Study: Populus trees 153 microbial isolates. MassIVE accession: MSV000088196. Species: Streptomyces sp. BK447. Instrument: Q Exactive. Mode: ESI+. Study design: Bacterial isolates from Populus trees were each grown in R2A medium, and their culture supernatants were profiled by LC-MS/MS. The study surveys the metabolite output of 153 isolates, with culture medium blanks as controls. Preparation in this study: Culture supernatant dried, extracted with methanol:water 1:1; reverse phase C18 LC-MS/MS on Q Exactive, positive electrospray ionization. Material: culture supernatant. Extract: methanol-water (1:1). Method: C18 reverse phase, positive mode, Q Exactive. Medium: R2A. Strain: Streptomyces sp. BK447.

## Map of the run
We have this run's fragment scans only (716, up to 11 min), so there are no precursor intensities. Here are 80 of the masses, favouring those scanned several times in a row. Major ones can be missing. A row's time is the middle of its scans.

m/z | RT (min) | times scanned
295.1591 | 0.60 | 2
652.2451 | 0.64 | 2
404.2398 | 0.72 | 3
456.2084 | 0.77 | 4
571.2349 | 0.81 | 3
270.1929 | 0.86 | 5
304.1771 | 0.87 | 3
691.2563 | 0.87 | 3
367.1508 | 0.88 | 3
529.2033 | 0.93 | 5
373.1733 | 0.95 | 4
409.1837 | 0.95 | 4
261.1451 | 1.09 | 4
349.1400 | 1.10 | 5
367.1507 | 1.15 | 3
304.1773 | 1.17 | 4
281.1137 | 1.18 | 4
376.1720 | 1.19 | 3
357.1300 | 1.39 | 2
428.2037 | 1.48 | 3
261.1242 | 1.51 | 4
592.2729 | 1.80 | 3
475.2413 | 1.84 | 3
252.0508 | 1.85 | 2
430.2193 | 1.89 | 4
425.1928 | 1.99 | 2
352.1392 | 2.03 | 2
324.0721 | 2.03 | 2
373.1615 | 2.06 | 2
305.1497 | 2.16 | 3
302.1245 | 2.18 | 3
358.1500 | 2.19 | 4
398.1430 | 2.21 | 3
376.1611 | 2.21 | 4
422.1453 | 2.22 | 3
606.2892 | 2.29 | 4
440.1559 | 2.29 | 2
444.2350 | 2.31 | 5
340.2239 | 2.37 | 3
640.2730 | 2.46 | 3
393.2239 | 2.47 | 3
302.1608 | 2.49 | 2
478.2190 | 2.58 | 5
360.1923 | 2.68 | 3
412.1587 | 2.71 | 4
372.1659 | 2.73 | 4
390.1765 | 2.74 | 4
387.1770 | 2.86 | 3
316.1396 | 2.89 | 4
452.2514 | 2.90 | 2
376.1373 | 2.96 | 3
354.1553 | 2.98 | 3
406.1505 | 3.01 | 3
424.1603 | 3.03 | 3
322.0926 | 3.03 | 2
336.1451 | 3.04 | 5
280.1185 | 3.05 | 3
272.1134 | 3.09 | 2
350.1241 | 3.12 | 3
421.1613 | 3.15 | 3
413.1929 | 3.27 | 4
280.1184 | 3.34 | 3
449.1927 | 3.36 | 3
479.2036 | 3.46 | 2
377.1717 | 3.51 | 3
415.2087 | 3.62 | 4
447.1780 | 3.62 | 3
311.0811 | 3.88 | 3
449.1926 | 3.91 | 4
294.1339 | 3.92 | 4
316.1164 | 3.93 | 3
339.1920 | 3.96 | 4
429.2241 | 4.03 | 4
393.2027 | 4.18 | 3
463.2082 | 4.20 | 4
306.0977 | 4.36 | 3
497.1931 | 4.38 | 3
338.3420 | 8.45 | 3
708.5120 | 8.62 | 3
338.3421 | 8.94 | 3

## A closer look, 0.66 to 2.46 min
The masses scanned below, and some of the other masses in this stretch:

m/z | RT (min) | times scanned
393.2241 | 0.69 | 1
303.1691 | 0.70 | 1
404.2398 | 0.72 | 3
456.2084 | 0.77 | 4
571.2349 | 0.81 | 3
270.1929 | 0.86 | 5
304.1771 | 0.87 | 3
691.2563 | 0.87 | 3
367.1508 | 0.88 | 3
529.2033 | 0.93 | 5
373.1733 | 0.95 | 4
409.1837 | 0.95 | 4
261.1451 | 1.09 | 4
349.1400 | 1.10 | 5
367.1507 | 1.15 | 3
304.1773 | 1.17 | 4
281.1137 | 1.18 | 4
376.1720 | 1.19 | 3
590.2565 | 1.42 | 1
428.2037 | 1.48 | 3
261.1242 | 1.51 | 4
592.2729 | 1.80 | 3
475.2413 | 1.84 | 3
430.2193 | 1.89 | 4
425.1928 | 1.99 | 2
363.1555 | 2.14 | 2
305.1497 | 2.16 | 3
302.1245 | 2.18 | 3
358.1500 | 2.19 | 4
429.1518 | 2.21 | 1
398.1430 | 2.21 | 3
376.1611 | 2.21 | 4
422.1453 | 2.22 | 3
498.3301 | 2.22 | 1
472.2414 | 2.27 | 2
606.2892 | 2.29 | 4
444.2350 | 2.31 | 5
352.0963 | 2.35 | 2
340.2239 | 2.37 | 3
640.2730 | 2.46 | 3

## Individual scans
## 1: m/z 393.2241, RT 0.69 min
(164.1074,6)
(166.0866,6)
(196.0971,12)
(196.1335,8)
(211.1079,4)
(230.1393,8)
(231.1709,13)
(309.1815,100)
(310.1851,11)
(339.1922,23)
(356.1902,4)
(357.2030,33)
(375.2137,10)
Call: C17H33N2O8+; most likely C17H32N2O8 as [M+H]+. No structure assigned. A better scan would help confirm this. Confidence 0.75.
Peaks:
  164.1074 C10H14NO+
  166.0866 C9H12NO2+
  196.0971 C10H14NO3+
  196.1335 C11H18NO2+
  211.1079 C10H15N2O3+
  230.1393 C11H20NO4+
  231.1709 C11H23N2O3+
  309.1815 C16H25N2O4+
  339.1922 C17H27N2O5+ loss of 3 H2O
  357.2030 C17H29N2O6+ loss of 2 H2O
  375.2137 C17H31N2O7+ loss of H2O

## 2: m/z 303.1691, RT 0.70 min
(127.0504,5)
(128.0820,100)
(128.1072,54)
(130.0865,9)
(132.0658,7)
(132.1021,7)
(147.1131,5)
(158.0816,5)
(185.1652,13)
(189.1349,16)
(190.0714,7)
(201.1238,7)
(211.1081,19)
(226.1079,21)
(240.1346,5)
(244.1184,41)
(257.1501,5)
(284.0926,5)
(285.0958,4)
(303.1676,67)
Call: By mass alone: 132.1021 C6H14NO2+, 132.0658 C5H10NO3+, 130.0865 C6H12NO2+, 128.1072 C7H14NO+, 128.0820 C5H10N3O+, 127.0504 C5H7N2O2+. No confident formula. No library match.

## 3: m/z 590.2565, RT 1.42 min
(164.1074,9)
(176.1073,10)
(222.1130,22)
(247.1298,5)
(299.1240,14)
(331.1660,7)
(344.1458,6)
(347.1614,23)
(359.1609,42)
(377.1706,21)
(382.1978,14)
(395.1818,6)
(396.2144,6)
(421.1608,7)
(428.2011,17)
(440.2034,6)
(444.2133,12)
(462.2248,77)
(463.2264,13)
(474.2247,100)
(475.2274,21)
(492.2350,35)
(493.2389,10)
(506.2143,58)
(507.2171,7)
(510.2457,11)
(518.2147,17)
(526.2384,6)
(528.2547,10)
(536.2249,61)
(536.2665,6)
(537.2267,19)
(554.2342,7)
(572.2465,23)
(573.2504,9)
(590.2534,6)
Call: Neutral losses: H2O to 572.2465, 3 H2O to 536.2249. By mass alone: 164.1074 C10H14NO+. No confident formula. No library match.

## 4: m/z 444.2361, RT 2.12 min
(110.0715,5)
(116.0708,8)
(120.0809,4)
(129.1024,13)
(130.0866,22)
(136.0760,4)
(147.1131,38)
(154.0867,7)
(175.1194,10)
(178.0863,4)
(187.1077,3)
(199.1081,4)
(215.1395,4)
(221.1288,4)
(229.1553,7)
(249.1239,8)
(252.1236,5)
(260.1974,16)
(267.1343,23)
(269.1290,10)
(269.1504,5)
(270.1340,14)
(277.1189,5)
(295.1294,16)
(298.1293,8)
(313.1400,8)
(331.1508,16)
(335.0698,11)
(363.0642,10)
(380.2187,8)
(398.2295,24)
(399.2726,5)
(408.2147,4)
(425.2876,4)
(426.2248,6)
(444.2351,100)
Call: C20H34N3O8+; most likely C20H33N3O8 as [M+H]+. No structure assigned. Confidence 0.85.
Peaks:
  110.0715 C5H8N3+
  116.0708 C5H10NO2+
  129.1024 C6H13N2O+
  130.0866 C6H12NO2+
  136.0760 C8H10NO+
  147.1131 C6H15N2O2+
  154.0867 C8H12NO2+
  178.0863 C10H12NO2+
  187.1077 C8H15N2O3+
  199.1081 C9H15N2O3+
  215.1395 C10H19N2O3+
  221.1288 C12H17N2O2+
  229.1553 C11H21N2O3+
  249.1239 C13H17N2O3+
  252.1236 C13H18NO4+
  260.1974 C12H26N3O3+
  267.1343 C13H19N2O4+
  269.1504 C13H21N2O4+
  270.1340 C13H20NO5+
  295.1294 C14H19N2O5+
  298.1293 C14H20NO6+
  313.1400 C14H21N2O6+
  331.1508 C14H23N2O7+
  380.2187 C19H30N3O5+ loss of CH2O2 + H2O
  398.2295 C19H32N3O6+ loss of CH2O2
  408.2147 C20H30N3O6+ loss of 2 H2O
  426.2248 C20H32N3O7+ loss of H2O
  444.2351 C20H34N3O8+ precursor

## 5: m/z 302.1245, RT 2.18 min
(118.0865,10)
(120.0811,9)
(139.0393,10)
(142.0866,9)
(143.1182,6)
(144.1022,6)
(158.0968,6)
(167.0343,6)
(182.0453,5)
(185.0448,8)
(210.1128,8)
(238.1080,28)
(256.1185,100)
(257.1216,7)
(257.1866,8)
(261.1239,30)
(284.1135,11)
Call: Ion formula probably C13H20NO7+. A better scan would help confirm this. Confidence 0.65.
Peaks:
  118.0865 C5H12NO2+
  139.0393 C7H7O3+
  142.0866 C7H12NO2+
  144.1022 C7H14NO2+
  158.0968 C11H12N+
  167.0343 C8H7O4+
  182.0453 C8H8NO4+
  185.0448 C8H9O5+
  210.1128 C11H16NO3+ loss of C2H4O4
  238.1080 C12H16NO4+ loss of CH2O2 + H2O
  256.1185 C12H18NO5+ loss of CH2O2
  284.1135 C13H18NO6+ loss of H2O

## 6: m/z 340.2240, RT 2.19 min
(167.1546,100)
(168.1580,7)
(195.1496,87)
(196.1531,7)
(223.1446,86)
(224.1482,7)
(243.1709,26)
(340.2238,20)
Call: Ion formula probably C17H30N3O4+. Confidence 0.78.
Peaks:
  167.1546 C10H19N2+
  195.1496 C11H19N2O+
  223.1446 C12H19N2O2+
  243.1709 C12H23N2O3+ loss of C5H7NO
  340.2238 C17H30N3O4+ precursor

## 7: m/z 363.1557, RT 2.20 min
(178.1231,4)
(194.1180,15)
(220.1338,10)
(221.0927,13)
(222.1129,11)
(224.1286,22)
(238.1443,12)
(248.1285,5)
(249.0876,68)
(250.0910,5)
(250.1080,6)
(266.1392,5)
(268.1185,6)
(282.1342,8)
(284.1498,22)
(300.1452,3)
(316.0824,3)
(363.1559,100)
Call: Ion formula probably C18H23N2O6+. Confidence 0.84.
Peaks:
  178.1231 C11H16NO+
  194.1180 C11H16NO2+
  220.1338 C13H18NO2+
  221.0927 C11H13N2O3+
  222.1129 C12H16NO3+
  224.1286 C12H18NO3+
  238.1443 C13H20NO3+
  248.1285 C14H18NO3+
  249.0876 C12H13N2O4+
  250.1080 C13H16NO4+
  266.1392 C14H20NO4+ loss of C4H3NO2
  268.1185 C13H18NO5+ loss of C5H5NO
  282.1342 C14H20NO5+ loss of C4H3NO
  363.1559 C18H23N2O6+ precursor

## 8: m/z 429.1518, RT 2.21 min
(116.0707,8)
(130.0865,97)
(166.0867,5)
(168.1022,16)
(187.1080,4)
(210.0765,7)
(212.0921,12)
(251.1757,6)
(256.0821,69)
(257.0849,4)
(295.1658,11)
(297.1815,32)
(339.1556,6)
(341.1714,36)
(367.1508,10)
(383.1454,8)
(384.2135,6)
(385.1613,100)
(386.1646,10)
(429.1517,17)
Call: Neutral losses: CO2 to 385.1613. By mass alone: 130.0865 C6H12NO2+, 116.0707 C5H10NO2+. Tentative formulas, best first: C19H29N2O5S2+, score 0.47; C18H25N2O10+, score 0.41. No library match.

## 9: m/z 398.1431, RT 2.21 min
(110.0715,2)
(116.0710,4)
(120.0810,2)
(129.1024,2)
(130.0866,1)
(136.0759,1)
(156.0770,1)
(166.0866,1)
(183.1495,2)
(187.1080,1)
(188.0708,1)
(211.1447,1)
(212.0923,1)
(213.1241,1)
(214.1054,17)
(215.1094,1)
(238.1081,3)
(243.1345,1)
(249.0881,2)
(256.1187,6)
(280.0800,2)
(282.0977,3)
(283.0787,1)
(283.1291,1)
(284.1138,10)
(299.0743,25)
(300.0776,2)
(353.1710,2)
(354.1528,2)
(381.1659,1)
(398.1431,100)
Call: Ion formula probably C16H25NNaO9+. Confidence 0.71.
Peaks:
  116.0710 C5H10NO2+
  130.0866 C6H12NO2+
  136.0759 C8H10NO+
  166.0866 C9H12NO2+
  188.0708 C11H10NO2+
  212.0923 C10H14NO4+
  214.1054 C8H17NNaO4+
  238.1081 C12H16NO4+
  256.1187 C12H18NO5+
  280.0800 C11H15NNaO6+
  282.0977 C13H16NO6+
  283.0787 C11H16NaO7+
  284.1138 C13H18NO6+
  299.0743 C11H16NaO8+ loss of C5H9NO
  354.1528 C15H25NNaO7+ loss of CO2
  398.1431 C16H25NNaO9+ precursor

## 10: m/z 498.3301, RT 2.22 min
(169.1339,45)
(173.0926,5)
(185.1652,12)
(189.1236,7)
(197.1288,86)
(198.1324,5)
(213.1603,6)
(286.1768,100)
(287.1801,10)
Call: Ion formula probably C24H44N5O6+. The call may need more than this one scan. Confidence 0.58.
Peaks:
  169.1339 C9H17N2O+
  173.0926 C7H13N2O3+
  185.1652 C10H21N2O+
  189.1236 C8H17N2O3+
  197.1288 C10H17N2O2+
  213.1603 C11H21N2O2+
  286.1768 C13H24N3O4+

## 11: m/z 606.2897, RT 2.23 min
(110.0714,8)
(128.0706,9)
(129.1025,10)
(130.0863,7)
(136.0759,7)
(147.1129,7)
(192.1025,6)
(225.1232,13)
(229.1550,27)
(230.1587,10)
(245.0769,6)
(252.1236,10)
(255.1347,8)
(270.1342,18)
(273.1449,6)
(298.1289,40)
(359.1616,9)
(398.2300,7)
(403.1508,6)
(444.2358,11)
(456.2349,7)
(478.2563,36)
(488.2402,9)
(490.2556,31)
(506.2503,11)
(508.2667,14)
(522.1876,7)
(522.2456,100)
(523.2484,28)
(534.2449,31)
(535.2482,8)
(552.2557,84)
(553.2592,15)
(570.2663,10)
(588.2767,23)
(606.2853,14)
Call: Neutral losses: C6H10O5 to 444.2358. By mass alone: 147.1129 C6H15N2O2+, 136.0759 C8H10NO+, 130.0863 C6H12NO2+, 129.1025 C6H13N2O+, 128.0706 C6H10NO2+, 110.0714 C5H8N3+. No confident formula. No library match.

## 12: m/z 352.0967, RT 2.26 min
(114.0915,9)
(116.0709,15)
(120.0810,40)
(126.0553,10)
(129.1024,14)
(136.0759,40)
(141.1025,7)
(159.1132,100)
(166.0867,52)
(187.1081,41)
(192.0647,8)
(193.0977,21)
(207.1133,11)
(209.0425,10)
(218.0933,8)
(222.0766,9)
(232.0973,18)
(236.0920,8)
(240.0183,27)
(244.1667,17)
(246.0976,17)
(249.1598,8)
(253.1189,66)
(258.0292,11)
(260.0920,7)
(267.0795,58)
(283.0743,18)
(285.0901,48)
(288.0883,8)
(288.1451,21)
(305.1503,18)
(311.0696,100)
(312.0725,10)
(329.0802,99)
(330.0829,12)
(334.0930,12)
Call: By mass alone: 166.0867 C9H12NO2+, 141.1025 C7H13N2O+, 136.0759 C8H10NO+, 129.1024 C6H13N2O+, 126.0553 C6H8NO2+, 116.0709 C5H10NO2+, 114.0915 C6H12NO+. Commonly read as 136.0759 (tyrosine immonium), though other structures fit. No confident formula. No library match.

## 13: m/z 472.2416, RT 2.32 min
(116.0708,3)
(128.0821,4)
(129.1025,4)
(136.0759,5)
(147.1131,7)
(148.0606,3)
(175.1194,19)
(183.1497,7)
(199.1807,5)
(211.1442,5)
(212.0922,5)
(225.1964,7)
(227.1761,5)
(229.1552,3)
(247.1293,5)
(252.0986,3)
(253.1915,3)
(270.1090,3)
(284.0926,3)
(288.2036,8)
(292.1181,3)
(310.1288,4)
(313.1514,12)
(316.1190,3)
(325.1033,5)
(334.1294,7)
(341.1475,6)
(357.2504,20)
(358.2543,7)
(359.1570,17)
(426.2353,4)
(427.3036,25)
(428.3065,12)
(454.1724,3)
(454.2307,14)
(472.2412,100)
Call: Ion formula probably C20H34N5O8+. A better scan would help confirm this. Confidence 0.77.
Peaks:
  116.0708 C5H10NO2+
  128.0821 C5H10N3O+
  129.1025 C6H13N2O+
  136.0759 C8H10NO+
  147.1131 C6H15N2O2+
  148.0606 C5H10NO4+
  175.1194 C6H15N4O2+
  183.1497 C10H19N2O+
  199.1807 C11H23N2O+
  211.1442 C11H19N2O2+
  212.0922 C10H14NO4+
  225.1964 C13H25N2O+
  227.1761 C12H23N2O2+
  229.1552 C11H21N2O3+
  247.1293 C10H19N2O5+
  252.0986 C11H14N3O4+
  253.1915 C14H25N2O2+
  270.1090 C11H16N3O5+
  288.2036 C12H26N5O3+
  292.1181 C15H18NO5+
  310.1288 C15H20NO6+
  313.1514 C13H21N4O5+
  316.1190 C17H18NO5+
  325.1033 C14H17N2O7+
  334.1294 C17H20NO6+
  357.2504 C17H33N4O4+
  359.1570 C14H23N4O7+
  426.2353 C19H32N5O6+ loss of CH2O2
  454.2307 C20H32N5O7+ loss of H2O
  472.2412 C20H34N5O8+ precursor

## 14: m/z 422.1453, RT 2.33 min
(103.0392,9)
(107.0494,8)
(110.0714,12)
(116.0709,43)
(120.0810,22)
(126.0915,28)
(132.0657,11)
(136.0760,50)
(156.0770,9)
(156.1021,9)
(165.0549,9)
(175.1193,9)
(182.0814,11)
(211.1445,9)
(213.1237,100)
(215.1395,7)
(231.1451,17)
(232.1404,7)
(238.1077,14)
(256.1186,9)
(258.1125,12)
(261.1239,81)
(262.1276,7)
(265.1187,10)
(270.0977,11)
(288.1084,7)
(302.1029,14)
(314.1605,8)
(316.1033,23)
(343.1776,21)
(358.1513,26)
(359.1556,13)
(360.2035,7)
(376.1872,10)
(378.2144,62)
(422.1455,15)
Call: Ion formula probably C20H24NO9+. Another ion of the same compound would help confirm this.

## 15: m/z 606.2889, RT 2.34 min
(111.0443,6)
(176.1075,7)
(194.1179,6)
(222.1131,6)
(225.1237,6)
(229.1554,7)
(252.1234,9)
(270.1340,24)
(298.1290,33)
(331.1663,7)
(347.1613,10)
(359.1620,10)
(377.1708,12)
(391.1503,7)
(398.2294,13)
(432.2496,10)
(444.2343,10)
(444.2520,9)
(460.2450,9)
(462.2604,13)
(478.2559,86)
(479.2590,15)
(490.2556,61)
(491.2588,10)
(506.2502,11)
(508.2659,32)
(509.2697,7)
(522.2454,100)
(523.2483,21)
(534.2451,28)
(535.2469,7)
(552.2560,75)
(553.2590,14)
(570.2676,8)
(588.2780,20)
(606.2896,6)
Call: Neutral losses: H2O to 588.2780, 3 H2O to 552.2560. By mass alone: 111.0443 C6H7O2+. No confident formula. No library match.

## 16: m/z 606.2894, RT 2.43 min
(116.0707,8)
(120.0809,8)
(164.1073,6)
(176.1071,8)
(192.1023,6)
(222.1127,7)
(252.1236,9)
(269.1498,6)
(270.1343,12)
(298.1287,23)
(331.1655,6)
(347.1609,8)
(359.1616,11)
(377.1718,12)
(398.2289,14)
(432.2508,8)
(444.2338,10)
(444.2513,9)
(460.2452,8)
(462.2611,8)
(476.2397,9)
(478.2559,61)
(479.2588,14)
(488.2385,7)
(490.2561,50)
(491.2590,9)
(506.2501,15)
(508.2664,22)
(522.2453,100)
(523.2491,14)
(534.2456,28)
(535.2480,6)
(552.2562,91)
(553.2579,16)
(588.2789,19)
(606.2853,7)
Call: Neutral losses: H2O to 588.2789. By mass alone: 164.1073 C10H14NO+, 116.0707 C5H10NO2+. No confident formula. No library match.

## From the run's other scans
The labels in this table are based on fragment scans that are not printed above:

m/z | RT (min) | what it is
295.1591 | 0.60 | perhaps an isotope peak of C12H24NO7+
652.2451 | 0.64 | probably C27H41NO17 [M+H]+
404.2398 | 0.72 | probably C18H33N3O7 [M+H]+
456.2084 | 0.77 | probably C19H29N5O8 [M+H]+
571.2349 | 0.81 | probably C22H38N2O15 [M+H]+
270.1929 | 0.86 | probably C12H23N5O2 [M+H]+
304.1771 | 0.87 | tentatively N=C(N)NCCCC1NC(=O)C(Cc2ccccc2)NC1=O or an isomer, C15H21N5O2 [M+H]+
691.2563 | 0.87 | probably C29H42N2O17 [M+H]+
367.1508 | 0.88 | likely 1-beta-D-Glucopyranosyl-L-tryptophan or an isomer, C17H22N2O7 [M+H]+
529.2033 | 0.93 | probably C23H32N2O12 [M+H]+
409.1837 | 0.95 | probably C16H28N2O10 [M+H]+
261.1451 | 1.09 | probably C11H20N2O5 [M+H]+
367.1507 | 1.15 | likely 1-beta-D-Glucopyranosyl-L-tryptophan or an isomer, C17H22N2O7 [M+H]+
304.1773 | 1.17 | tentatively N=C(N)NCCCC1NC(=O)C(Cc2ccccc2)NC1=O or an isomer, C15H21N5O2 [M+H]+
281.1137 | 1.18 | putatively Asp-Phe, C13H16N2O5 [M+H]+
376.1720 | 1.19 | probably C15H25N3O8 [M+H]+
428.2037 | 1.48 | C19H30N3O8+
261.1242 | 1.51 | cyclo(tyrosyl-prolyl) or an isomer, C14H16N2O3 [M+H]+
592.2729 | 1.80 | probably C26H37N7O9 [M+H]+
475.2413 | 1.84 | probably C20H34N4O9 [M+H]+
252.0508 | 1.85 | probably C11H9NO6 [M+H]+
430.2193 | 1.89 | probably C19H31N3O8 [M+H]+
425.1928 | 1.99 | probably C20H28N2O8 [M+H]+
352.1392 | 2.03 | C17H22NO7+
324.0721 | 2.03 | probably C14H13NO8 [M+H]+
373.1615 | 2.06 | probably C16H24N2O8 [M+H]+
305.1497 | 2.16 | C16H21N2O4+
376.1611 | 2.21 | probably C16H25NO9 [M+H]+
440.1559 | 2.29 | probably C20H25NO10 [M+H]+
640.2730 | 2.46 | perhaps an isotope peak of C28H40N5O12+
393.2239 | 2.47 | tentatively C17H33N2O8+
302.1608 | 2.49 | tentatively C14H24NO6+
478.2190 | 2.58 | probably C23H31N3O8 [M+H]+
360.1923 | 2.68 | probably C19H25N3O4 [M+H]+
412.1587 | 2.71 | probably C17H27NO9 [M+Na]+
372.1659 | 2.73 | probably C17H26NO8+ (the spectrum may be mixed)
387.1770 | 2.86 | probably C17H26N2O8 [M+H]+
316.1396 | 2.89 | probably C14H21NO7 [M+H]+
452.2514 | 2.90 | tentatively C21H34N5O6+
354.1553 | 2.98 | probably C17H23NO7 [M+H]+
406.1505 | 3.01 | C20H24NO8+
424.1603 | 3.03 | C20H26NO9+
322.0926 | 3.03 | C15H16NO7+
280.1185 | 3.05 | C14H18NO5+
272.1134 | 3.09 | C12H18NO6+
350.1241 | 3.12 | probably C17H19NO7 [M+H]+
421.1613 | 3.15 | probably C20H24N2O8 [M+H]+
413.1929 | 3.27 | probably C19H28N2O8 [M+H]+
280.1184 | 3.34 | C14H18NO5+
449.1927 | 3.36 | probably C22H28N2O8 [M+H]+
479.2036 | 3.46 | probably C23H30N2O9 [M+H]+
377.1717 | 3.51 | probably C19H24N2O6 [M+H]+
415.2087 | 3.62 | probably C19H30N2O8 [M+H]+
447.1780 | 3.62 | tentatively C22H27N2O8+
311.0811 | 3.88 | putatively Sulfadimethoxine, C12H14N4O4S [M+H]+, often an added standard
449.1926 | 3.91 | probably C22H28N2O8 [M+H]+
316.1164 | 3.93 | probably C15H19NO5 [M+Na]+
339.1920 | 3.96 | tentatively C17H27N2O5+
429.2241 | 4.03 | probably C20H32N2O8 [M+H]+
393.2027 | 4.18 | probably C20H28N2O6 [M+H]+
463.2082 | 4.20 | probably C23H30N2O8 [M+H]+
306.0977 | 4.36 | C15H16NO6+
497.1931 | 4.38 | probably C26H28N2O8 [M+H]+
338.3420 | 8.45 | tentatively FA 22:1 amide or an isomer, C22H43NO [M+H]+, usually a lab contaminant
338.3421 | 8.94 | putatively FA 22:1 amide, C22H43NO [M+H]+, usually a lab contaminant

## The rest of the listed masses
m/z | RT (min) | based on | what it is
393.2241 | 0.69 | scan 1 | probably C17H32N2O8 [M+H]+
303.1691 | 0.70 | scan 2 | unknown
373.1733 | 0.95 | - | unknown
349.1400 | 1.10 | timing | probably [M+H-H2O]+ of the molecule that gives 367.1507 (likely 1-beta-D-Glucopyranosyl-L-tryptophan or an isomer)
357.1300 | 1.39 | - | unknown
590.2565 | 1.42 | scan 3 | unknown
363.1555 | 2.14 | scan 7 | tentatively C18H23N2O6+
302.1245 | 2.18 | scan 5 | tentatively C13H20NO7+
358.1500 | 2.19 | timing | probably [M+H-H2O]+ of the molecule that gives 376.1611 (C16H25NO9)
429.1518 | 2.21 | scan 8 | unknown
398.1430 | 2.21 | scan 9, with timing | probably [M+Na]+ of the molecule that gives 376.1611 (C16H25NO9)
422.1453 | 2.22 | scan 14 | tentatively C20H24NO9+
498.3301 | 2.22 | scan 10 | tentatively C24H44N5O6+
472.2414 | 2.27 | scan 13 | tentatively C20H34N5O8+
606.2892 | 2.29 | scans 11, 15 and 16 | unknown
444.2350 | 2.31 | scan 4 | probably C20H33N3O8 [M+H]+
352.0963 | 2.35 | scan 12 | unknown
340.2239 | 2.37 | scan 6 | tentatively C17H30N3O4+
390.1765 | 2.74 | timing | probably [M+H]+ of the molecule that gives 412.1587 (C17H27NO9)
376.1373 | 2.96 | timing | probably [M+Na]+ of the molecule that gives 354.1553 (C17H23NO7)
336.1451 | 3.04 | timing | probably [M+H-H2O]+ of the molecule that gives 354.1553 (C17H23NO7)
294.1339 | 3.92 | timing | probably [M+H]+ of the molecule that gives 316.1164 (C15H19NO5)
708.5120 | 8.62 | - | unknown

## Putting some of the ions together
- At 1.15 min, 2 masses probably come from one molecule, likely 1-beta-D-Glucopyranosyl-L-tryptophan or an isomer (C17H22N2O7): 367.1507 [M+H]+ and 349.1400 [M+H-H2O]+.
- At 2.21 min, 3 masses probably come from one molecule, C16H25NO9: 376.1611 [M+H]+, 398.1430 [M+Na]+ and 358.1500 [M+H-H2O]+.
- At 2.71 min, 2 masses probably come from one molecule, C17H27NO9: 412.1587 [M+Na]+ and 390.1765 [M+H]+.
- At 2.98 min, 3 masses probably come from one molecule, C17H23NO7: 354.1553 [M+H]+, 376.1373 [M+Na]+ and 336.1451 [M+H-H2O]+.
- At 3.93 min, 2 masses probably come from one molecule, C15H19NO5: 316.1164 [M+Na]+ and 294.1339 [M+H]+.